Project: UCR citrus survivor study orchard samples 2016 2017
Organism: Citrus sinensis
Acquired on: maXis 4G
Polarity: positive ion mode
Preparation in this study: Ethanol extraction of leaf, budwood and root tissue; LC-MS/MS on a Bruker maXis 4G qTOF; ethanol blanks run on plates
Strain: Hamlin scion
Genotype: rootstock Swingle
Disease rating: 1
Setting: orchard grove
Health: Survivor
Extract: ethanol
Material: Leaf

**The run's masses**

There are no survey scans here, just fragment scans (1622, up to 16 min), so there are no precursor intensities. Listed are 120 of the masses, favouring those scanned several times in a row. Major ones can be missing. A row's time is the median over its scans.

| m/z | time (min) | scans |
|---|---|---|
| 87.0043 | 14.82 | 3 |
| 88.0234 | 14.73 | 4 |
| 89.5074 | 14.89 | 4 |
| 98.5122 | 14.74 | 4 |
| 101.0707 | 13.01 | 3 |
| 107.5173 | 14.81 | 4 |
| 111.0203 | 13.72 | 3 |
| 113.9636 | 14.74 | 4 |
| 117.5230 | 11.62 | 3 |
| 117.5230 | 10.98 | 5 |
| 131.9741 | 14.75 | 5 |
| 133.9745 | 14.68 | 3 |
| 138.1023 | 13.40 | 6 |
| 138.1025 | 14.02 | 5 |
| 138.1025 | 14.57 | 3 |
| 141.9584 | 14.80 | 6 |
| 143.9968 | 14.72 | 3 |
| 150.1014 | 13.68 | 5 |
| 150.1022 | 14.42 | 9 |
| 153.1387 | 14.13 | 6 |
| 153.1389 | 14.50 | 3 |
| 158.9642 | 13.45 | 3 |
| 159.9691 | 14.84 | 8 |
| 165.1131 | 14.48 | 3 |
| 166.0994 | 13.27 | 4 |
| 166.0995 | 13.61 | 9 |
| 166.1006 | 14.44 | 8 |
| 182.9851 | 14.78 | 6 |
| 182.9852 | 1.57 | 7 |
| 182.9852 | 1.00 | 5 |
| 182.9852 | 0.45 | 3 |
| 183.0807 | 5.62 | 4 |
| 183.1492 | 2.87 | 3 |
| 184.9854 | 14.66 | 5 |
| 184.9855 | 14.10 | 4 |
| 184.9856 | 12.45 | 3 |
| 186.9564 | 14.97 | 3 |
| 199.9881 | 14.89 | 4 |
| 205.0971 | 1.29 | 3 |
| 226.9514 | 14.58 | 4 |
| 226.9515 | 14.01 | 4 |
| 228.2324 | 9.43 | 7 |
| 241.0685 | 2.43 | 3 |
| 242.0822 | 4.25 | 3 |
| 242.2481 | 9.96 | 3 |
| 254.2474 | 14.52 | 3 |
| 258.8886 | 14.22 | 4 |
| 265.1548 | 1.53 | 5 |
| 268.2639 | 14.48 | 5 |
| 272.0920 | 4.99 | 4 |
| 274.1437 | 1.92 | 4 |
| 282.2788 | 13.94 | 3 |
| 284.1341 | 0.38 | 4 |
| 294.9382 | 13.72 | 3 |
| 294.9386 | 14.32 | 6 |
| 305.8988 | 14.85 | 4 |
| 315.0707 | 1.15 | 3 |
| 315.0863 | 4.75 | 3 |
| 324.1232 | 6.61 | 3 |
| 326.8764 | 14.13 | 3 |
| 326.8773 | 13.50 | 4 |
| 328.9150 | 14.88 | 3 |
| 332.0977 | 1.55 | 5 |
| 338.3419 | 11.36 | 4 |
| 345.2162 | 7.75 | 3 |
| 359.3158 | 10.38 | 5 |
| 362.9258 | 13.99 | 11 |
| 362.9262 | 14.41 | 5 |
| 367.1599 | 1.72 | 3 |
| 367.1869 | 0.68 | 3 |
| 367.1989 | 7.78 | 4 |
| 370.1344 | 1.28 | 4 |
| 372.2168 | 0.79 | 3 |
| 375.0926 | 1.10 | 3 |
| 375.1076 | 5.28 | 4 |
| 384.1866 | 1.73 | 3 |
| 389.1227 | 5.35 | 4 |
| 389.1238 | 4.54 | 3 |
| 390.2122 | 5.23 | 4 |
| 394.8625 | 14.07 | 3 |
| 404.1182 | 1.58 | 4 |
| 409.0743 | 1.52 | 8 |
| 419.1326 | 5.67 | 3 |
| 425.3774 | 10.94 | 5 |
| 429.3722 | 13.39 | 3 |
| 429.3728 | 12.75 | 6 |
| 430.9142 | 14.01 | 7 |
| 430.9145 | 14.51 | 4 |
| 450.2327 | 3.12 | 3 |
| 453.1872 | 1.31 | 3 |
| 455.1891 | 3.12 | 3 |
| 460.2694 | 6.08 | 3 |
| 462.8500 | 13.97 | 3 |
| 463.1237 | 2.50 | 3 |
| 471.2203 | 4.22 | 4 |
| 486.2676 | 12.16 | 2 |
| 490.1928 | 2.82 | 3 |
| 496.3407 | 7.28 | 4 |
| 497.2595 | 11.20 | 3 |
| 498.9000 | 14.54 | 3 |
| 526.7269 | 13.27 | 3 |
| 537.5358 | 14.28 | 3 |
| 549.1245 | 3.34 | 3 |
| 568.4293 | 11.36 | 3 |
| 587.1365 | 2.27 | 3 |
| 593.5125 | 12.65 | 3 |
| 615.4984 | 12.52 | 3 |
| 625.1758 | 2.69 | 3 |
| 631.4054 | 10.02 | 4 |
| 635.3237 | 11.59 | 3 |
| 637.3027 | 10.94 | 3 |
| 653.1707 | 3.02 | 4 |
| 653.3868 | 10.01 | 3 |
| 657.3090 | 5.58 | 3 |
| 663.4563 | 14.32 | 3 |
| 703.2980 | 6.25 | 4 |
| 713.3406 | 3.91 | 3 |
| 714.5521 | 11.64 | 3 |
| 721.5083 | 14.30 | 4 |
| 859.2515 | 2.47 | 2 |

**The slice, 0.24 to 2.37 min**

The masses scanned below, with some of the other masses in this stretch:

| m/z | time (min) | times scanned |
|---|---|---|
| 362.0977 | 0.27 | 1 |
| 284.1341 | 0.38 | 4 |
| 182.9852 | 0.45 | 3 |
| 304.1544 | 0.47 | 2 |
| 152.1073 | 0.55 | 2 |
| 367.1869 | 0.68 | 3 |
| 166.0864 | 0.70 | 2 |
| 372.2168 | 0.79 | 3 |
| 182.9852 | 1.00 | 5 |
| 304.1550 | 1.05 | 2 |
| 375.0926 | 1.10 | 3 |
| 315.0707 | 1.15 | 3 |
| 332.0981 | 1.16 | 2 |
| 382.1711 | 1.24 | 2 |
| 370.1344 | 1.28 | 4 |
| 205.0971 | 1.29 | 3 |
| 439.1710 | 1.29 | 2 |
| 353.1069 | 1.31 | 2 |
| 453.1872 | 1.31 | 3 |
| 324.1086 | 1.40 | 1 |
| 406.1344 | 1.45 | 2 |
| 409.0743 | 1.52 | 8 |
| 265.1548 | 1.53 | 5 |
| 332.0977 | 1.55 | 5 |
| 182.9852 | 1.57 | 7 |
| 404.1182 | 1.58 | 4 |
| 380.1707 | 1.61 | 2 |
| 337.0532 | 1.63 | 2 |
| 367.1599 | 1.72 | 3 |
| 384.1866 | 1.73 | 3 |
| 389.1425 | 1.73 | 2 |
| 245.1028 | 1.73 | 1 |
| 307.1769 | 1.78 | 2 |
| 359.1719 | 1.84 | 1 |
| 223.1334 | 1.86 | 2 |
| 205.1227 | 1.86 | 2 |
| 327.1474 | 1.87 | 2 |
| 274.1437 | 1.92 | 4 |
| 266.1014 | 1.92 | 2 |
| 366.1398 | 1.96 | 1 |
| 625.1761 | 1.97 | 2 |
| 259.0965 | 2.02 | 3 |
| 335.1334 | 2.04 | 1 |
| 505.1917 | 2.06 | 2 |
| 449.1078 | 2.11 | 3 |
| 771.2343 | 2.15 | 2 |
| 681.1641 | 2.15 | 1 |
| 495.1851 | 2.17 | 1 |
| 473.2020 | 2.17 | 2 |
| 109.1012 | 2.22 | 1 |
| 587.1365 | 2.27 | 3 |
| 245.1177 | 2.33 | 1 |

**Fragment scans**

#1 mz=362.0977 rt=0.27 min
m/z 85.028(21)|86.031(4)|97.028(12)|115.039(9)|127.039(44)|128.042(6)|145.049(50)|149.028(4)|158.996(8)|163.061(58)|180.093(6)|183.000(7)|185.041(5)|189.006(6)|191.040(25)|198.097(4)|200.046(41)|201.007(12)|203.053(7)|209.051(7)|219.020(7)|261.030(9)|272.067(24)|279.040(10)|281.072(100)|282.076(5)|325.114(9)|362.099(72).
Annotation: Precursor loses C6H10O5 to 200.046. Low-mass fragments fit 115.039 C5H7O3+, 85.028 C4H5O2+. No formula scored well. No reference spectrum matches.

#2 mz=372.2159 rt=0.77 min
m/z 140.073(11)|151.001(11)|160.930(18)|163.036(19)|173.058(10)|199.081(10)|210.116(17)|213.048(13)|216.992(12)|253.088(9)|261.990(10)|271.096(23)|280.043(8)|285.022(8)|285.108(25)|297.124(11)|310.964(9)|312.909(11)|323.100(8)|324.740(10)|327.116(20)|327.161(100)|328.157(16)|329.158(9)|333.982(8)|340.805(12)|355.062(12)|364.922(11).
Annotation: Tentative composition C22H30NO4+. This scan alone may not settle the call. Much of the strong signal is not assigned to this ion.

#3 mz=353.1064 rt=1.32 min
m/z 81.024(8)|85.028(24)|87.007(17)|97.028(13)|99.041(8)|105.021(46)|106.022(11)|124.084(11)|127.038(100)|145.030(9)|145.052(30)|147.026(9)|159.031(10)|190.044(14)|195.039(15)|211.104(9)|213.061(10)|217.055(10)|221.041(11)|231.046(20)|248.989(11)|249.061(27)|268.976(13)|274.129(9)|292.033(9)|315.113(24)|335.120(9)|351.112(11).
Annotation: Tentative composition C13H21O11+. Another ion of the same compound would help confirm this. Much of the strong signal is not assigned to this ion.

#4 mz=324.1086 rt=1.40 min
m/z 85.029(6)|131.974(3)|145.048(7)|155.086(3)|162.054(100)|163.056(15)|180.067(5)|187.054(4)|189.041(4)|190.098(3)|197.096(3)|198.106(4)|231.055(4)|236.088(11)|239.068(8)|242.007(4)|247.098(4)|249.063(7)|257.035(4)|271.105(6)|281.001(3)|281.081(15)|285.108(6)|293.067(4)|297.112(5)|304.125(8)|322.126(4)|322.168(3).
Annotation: Likely formula C15H17NO7 ([M+H]+, ion C15H18NO7+). This scan alone may not settle the call. Estimated probability 0.81.
Peak formulas, by exact mass:
- 85.029: C4H5O2+
- 145.048: C6H9O4+
- 162.054: C9H8NO2+
- 293.067: C14H13O7+

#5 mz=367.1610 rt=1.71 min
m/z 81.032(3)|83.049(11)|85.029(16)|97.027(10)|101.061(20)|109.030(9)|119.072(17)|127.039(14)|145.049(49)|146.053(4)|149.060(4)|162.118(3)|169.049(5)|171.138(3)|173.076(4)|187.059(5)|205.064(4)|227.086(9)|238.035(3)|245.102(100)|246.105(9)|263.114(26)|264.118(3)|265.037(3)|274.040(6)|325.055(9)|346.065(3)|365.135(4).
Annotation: Likely formula C15H26O10 ([M+H]+, ion C15H27O10+). Estimated probability 0.94. Class: Saccharolipids.
Peak formulas, by exact mass:
- 83.049: C5H7O+
- 85.029: C4H5O2+
- 97.027: C5H5O2+
- 101.061: C5H9O2+
- 127.039: C6H7O3+
- 145.049: C6H9O4+
- 149.060: C9H9O2+
- 169.049: C8H9O4+
- 187.059: C8H11O5+
- 245.102: C11H17O6+
- 263.114: C11H19O7+

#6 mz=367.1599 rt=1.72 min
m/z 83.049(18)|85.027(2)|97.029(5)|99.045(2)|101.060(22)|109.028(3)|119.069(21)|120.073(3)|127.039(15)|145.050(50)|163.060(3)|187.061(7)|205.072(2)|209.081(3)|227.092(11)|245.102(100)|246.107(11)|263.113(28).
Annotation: Likely formula C15H26O10 ([M+H]+, ion C15H27O10+). Estimated probability 0.97. Class: Saccharolipids.
Peak formulas, by exact mass:
- 83.049: C5H7O+
- 97.029: C5H5O2+
- 101.060: C5H9O2+
- 119.069: C5H11O3+
- 127.039: C6H7O3+
- 145.050: C6H9O4+
- 187.061: C8H11O5+
- 245.102: C11H17O6+
- 263.113: C11H19O7+

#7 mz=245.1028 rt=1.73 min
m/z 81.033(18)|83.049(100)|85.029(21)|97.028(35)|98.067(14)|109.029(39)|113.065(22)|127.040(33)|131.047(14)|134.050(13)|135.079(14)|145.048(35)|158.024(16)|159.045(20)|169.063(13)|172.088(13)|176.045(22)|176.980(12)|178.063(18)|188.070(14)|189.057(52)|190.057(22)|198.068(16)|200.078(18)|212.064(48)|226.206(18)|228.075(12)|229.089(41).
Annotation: Tentative composition C11H17O6+. This scan alone may not settle the call.

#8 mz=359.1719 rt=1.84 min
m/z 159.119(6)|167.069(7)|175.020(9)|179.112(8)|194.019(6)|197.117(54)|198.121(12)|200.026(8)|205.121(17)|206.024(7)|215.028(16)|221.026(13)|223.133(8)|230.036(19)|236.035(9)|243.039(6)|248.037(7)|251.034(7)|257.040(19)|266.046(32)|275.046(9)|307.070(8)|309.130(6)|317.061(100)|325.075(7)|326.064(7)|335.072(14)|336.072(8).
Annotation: Tentative composition C17H27O8+. This scan alone may not settle the call. Much of the strong signal is not assigned to this ion.

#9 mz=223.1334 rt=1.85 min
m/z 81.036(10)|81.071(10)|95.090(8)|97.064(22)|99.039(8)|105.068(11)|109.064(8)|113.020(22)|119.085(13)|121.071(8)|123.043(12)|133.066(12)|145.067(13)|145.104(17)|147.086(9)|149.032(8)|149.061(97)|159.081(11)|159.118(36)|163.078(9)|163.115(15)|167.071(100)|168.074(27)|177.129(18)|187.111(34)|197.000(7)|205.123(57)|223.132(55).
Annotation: The ion is C13H19O3+. Estimated probability 1.00.
Peak formulas, by exact mass:
- 81.071: C6H9+
- 97.064: C6H9O+
- 109.064: C7H9O+
- 119.085: C9H11+
- 123.043: C7H7O2+
- 149.061: C9H9O2+
- 159.081: C11H11O+
- 159.118: C12H15+
- 167.071: C9H11O3+
- 187.111: C13H15O+
- 205.123: C13H17O2+
- 223.132: C13H19O3+ (precursor)

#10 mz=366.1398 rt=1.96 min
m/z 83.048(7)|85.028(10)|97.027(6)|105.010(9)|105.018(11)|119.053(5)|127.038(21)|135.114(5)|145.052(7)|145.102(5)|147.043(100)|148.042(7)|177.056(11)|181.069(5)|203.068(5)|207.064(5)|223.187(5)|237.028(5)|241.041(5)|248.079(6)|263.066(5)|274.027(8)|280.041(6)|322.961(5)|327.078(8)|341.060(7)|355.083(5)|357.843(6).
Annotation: Likely formula C14H20O10 ([M+NH4]+, ion C14H24NO10+). This scan alone may not settle the call. Estimated probability 0.70.
Peak formulas, by exact mass:
- 83.048: C5H7O+
- 85.028: C4H5O2+
- 97.027: C5H5O2+
- 105.018: C3H5O4+
- 127.038: C6H7O3+
- 145.102: C11H13+
- 147.043: C9H7O2+
- 177.056: C10H9O3+
- 181.069: C6H13O6+
- 207.064: C11H11O4+

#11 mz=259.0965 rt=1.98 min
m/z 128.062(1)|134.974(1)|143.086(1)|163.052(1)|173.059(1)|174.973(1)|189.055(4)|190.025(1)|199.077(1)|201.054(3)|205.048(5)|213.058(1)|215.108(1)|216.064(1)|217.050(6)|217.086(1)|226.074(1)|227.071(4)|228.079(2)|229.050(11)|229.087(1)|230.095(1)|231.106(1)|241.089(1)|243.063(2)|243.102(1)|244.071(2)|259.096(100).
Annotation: The ion is C15H15O4+. Estimated probability 1.00.
Peak formulas, by exact mass:
- 143.086: C11H11+
- 173.059: C11H9O2+
- 189.055: C11H9O3+
- 201.054: C12H9O3+
- 205.048: C11H9O4+
- 217.050: C12H9O4+
- 217.086: C13H13O3+
- 227.071: C14H11O3+
- 229.050: C13H9O4+
- 229.087: C14H13O3+
- 243.063: C14H11O4+
- 259.096: C15H15O4+ (precursor)

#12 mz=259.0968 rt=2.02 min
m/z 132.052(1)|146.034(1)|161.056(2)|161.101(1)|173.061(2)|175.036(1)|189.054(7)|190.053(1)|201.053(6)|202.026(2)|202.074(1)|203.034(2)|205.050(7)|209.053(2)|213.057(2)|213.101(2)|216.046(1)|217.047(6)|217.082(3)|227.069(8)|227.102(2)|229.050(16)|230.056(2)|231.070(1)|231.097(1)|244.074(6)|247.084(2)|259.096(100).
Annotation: Likely formula C15H14O4 ([M+H]+, ion C15H15O4+). Estimated probability 0.87.
Peak formulas, by exact mass:
- 189.054: C11H9O3+
- 201.053: C12H9O3+
- 203.034: C11H7O4+
- 205.050: C11H9O4+
- 217.047: C12H9O4+
- 227.069: C14H11O3+
- 229.050: C13H9O4+
- 259.096: C15H15O4+ (precursor)
Ranked candidates for C15H14O4 [M+H]+:
- Xanthoxyletin, COc1c2c(cc3oc(=O)ccc13)OC(C)(C)C=C2: 0.24
- 5-Methoxyseselin, COc1cc2c(c3oc(=O)ccc13)C=CC(C)(C)O2: 0.07
- none of these: 0.69

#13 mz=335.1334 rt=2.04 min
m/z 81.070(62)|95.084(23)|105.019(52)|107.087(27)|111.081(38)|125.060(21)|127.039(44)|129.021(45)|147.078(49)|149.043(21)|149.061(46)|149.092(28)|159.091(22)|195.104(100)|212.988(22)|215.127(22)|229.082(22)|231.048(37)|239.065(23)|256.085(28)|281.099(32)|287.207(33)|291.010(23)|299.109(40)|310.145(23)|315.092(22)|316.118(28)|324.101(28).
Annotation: Tentative composition C14H23O9+. Another ion of the same compound would help confirm this. Much of the strong signal is not assigned to this ion.

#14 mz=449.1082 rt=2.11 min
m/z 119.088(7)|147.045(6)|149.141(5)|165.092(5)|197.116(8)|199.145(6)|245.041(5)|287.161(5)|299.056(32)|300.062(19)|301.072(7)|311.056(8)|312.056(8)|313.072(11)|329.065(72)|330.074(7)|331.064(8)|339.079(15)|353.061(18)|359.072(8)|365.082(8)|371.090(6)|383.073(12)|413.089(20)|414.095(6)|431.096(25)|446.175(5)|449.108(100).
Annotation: [M+H]+ of C21H20O11. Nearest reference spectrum Orientin, O=c1cc(-c2ccc(O)c(O)c2)oc2c(C3OC(CO)C(O)C(O)C3O)c(O)cc(O)c12; the fit is partial, so an isomer is as likely. Class: Phenylpropanoids and polyketides > Flavonoids.
Peak formulas, by exact mass:
- 299.056: C16H11O6+
- 301.072: C16H13O6+
- 311.056: C17H11O6+
- 313.072: C17H13O6+
- 329.065: C17H13O7+
- 383.073: C20H15O8+
- 413.089: C21H17O9+
- 431.096: C21H19O10+
- 449.108: C21H21O11+ (precursor)

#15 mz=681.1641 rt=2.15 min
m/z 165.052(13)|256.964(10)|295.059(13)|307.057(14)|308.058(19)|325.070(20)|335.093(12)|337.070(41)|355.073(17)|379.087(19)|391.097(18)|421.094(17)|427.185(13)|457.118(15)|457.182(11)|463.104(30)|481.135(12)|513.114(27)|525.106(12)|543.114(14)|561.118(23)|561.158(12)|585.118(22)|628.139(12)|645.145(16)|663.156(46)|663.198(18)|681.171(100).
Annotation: Likely formula C30H32O18 ([M+H]+, ion C30H33O18+). This scan alone may not settle the call. Estimated probability 0.90.
Peak formulas, by exact mass:
- 295.059: C17H11O5+
- 307.057: C18H11O5+
- 325.070: C18H13O6+
- 335.093: C20H15O5+
- 337.070: C19H13O6+
- 379.087: C14H19O12+
- 457.118: C16H25O15+
- 457.182: C25H29O8+
- 463.104: C18H23O14+
- 513.114: C29H21O9+
- 525.106: C19H25O17+
- 561.118: C26H25O14+
- 561.158: C27H29O13+
- 585.118: C28H25O14+
- 645.145: C30H29O16+
- 663.156: C30H31O17+
- 681.171: C30H33O18+ (precursor)
Ranked candidates for C30H32O18 [M+H]+:
- O=C(O)CC(=O)OCC1OC(c2c(O)c(C3OC(CO)C(O)C(O)C3O)c3oc(-c4ccc(O)cc4)cc(=O)c3c2O)C(O)C(O)C1O (in silico): 0.07
- O=C(O)CC(=O)OCC1OC(c2c(O)c(C3OC(CO)C(O)C(O)C3O)c(O)c3c(=O)cc(-c4ccc(O)cc4)oc23)C(O)C(O)C1O (in silico): 0.05
- O=C(O)CC(=O)OC1C(CO)OC(c2c(O)c(C3OC(CO)C(O)C(O)C3O)c3oc(-c4ccc(O)cc4)cc(=O)c3c2O)C(O)C1O: 0.04
- none of these: 0.84

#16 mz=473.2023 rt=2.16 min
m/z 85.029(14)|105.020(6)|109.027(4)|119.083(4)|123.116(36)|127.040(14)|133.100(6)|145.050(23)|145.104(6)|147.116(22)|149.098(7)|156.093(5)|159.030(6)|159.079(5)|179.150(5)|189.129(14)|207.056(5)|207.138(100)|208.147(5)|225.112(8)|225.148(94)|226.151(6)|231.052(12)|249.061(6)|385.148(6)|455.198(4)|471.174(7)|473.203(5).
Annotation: Likely formula C22H32O11 ([M+H]+, ion C22H33O11+). Estimated probability 0.92.
Peak formulas, by exact mass:
- 85.029: C4H5O2+
- 109.027: C6H5O2+
- 123.116: C9H15+
- 133.100: C10H13+
- 145.050: C6H9O4+
- 147.116: C11H15+
- 159.030: C6H7O5+
- 159.079: C11H11O+
- 207.138: C13H19O2+
- 225.112: C12H17O4+
- 225.148: C13H21O3+
- 249.061: C9H13O8+
- 385.148: C18H25O9+
- 473.203: C22H33O11+ (precursor)

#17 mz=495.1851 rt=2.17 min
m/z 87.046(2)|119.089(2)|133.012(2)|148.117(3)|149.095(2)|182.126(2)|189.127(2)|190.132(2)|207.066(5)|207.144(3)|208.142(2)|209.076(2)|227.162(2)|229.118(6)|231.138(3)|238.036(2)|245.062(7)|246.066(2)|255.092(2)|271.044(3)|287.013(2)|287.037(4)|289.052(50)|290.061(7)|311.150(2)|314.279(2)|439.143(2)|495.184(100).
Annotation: Elutes with scan 16, and together they fit one molecule, C22H32O11, as [M+H]+ there and [M+Na]+ here. So this ion is probably C22H32NaO11+.
Peak formulas, by exact mass:
- 149.095: C10H13O+
- 189.127: C13H17O+
- 207.066: C11H11O4+
- 229.118: C13H18NaO2+
- 231.138: C15H19O2+
- 245.062: C8H14NaO7+
- 287.037: C9H12NaO9+
- 311.150: C16H23O6+
- 495.184: C22H32NaO11+ (precursor)

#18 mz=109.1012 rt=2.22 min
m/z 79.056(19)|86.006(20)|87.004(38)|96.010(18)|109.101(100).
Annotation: Tentative composition C8H13+. Possibly formed in the source.

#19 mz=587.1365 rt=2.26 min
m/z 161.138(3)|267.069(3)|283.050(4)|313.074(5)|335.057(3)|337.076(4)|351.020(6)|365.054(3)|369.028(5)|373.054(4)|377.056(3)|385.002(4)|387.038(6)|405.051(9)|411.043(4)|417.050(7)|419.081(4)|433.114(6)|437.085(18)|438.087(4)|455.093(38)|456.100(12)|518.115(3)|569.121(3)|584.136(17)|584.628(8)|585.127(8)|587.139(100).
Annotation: Likely formula C26H28O14 ([M+Na]+, ion C26H28NaO14+). Estimated probability 0.99.
Peak formulas, by exact mass:
- 351.020: C11H11O13+
- 455.093: C21H20NaO10+
- 569.121: C26H26NaO13+
- 587.139: C26H28NaO14+ (precursor)

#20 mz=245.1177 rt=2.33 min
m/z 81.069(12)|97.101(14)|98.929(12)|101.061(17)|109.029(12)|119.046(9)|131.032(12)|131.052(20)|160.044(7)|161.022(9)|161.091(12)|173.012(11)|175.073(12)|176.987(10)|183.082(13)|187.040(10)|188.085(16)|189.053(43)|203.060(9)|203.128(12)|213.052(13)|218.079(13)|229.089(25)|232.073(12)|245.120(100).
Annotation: Low-mass fragments fit 97.101 C7H13+. No formula scored well. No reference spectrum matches.

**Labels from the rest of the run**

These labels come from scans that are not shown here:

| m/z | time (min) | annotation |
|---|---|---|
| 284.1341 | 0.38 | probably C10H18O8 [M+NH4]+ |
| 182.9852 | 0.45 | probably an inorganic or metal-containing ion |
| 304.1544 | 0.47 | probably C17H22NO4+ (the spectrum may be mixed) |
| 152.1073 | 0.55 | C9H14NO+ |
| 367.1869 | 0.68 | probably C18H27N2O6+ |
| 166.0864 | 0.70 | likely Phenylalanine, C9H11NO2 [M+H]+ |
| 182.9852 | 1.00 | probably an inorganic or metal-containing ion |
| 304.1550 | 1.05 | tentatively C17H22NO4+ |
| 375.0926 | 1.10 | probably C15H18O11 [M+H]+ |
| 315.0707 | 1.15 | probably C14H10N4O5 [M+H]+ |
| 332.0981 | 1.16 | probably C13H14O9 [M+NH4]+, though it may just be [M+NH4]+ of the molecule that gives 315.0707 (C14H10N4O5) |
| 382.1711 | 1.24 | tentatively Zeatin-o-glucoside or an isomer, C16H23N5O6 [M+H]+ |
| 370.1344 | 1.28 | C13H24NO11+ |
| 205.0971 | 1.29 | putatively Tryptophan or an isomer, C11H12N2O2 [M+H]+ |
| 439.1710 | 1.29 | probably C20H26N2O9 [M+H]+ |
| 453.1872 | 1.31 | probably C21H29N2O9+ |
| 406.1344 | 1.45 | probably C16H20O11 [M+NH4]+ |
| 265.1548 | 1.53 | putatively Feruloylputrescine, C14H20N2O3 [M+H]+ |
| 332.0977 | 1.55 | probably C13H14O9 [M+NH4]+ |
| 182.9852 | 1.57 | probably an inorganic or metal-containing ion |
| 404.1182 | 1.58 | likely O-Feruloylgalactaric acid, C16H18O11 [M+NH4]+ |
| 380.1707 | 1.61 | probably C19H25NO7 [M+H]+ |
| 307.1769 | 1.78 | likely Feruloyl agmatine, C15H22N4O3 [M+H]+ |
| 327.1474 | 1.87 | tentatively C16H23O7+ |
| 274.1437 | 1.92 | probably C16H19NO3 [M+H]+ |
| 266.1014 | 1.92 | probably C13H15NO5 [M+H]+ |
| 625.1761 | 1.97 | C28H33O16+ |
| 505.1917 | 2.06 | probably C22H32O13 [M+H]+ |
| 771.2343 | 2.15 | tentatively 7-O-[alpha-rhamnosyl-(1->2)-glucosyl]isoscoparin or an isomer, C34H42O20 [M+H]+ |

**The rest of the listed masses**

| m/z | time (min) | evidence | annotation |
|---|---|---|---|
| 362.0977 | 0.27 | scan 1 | unlabelled |
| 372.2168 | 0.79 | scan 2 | tentatively C22H30NO4+ (the spectrum may be mixed) |
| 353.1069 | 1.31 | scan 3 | tentatively C13H21O11+ (the spectrum may be mixed) |
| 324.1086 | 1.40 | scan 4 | probably C15H17NO7 [M+H]+ |
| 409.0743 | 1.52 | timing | probably [M+Na]+ of the molecule that gives 404.1182 (likely O-Feruloylgalactaric acid) |
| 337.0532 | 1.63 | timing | probably [M+Na]+ of the molecule that gives 332.0977 (C13H14O9) |
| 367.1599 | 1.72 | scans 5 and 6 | probably C15H26O10 [M+H]+ |
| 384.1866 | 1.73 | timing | probably [M+NH4]+ of the molecule that gives 367.1599 (C15H26O10) |
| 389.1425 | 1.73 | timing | probably [M+Na]+ of the molecule that gives 367.1599 (C15H26O10) |
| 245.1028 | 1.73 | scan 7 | tentatively C11H17O6+ |
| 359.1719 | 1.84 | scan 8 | tentatively C17H27O8+ (the spectrum may be mixed) |
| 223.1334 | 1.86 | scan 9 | C13H19O3+ |
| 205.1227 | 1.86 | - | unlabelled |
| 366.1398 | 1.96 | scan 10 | probably C14H20O10 [M+NH4]+ |
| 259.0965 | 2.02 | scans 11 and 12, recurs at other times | probably C15H14O4 [M+H]+ (perhaps background, or a peak's tail) |
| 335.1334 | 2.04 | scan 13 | tentatively C14H23O9+ (the spectrum may be mixed) |
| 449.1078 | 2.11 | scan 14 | tentatively Orientin or an isomer, C21H20O11 [M+H]+ |
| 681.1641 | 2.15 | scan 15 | probably C30H32O18 [M+H]+ |
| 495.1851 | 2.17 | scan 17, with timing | probably [M+Na]+ of the molecule that gives 473.2020 (C22H32O11) |
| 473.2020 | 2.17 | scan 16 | probably C22H32O11 [M+H]+ |
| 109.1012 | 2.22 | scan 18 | tentatively C8H13+ |
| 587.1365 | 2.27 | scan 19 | probably C26H28O14 [M+Na]+ |
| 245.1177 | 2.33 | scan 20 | unlabelled |

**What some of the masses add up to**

- At 1.55 min, 2 masses probably come from one molecule, C13H14O9: 332.0977 [M+NH4]+ and 337.0532 [M+Na]+.
- At 1.58 min, 2 masses probably come from one molecule, likely O-Feruloylgalactaric acid (C16H18O11): 404.1182 [M+NH4]+ and 409.0743 [M+Na]+.
- At 1.72 min, 3 masses probably come from one molecule, C15H26O10: 367.1599 [M+H]+, 389.1425 [M+Na]+ and 384.1866 [M+NH4]+.
- At 2.17 min, 2 masses probably come from one molecule, C22H32O11: 473.2020 [M+H]+ and 495.1851 [M+Na]+.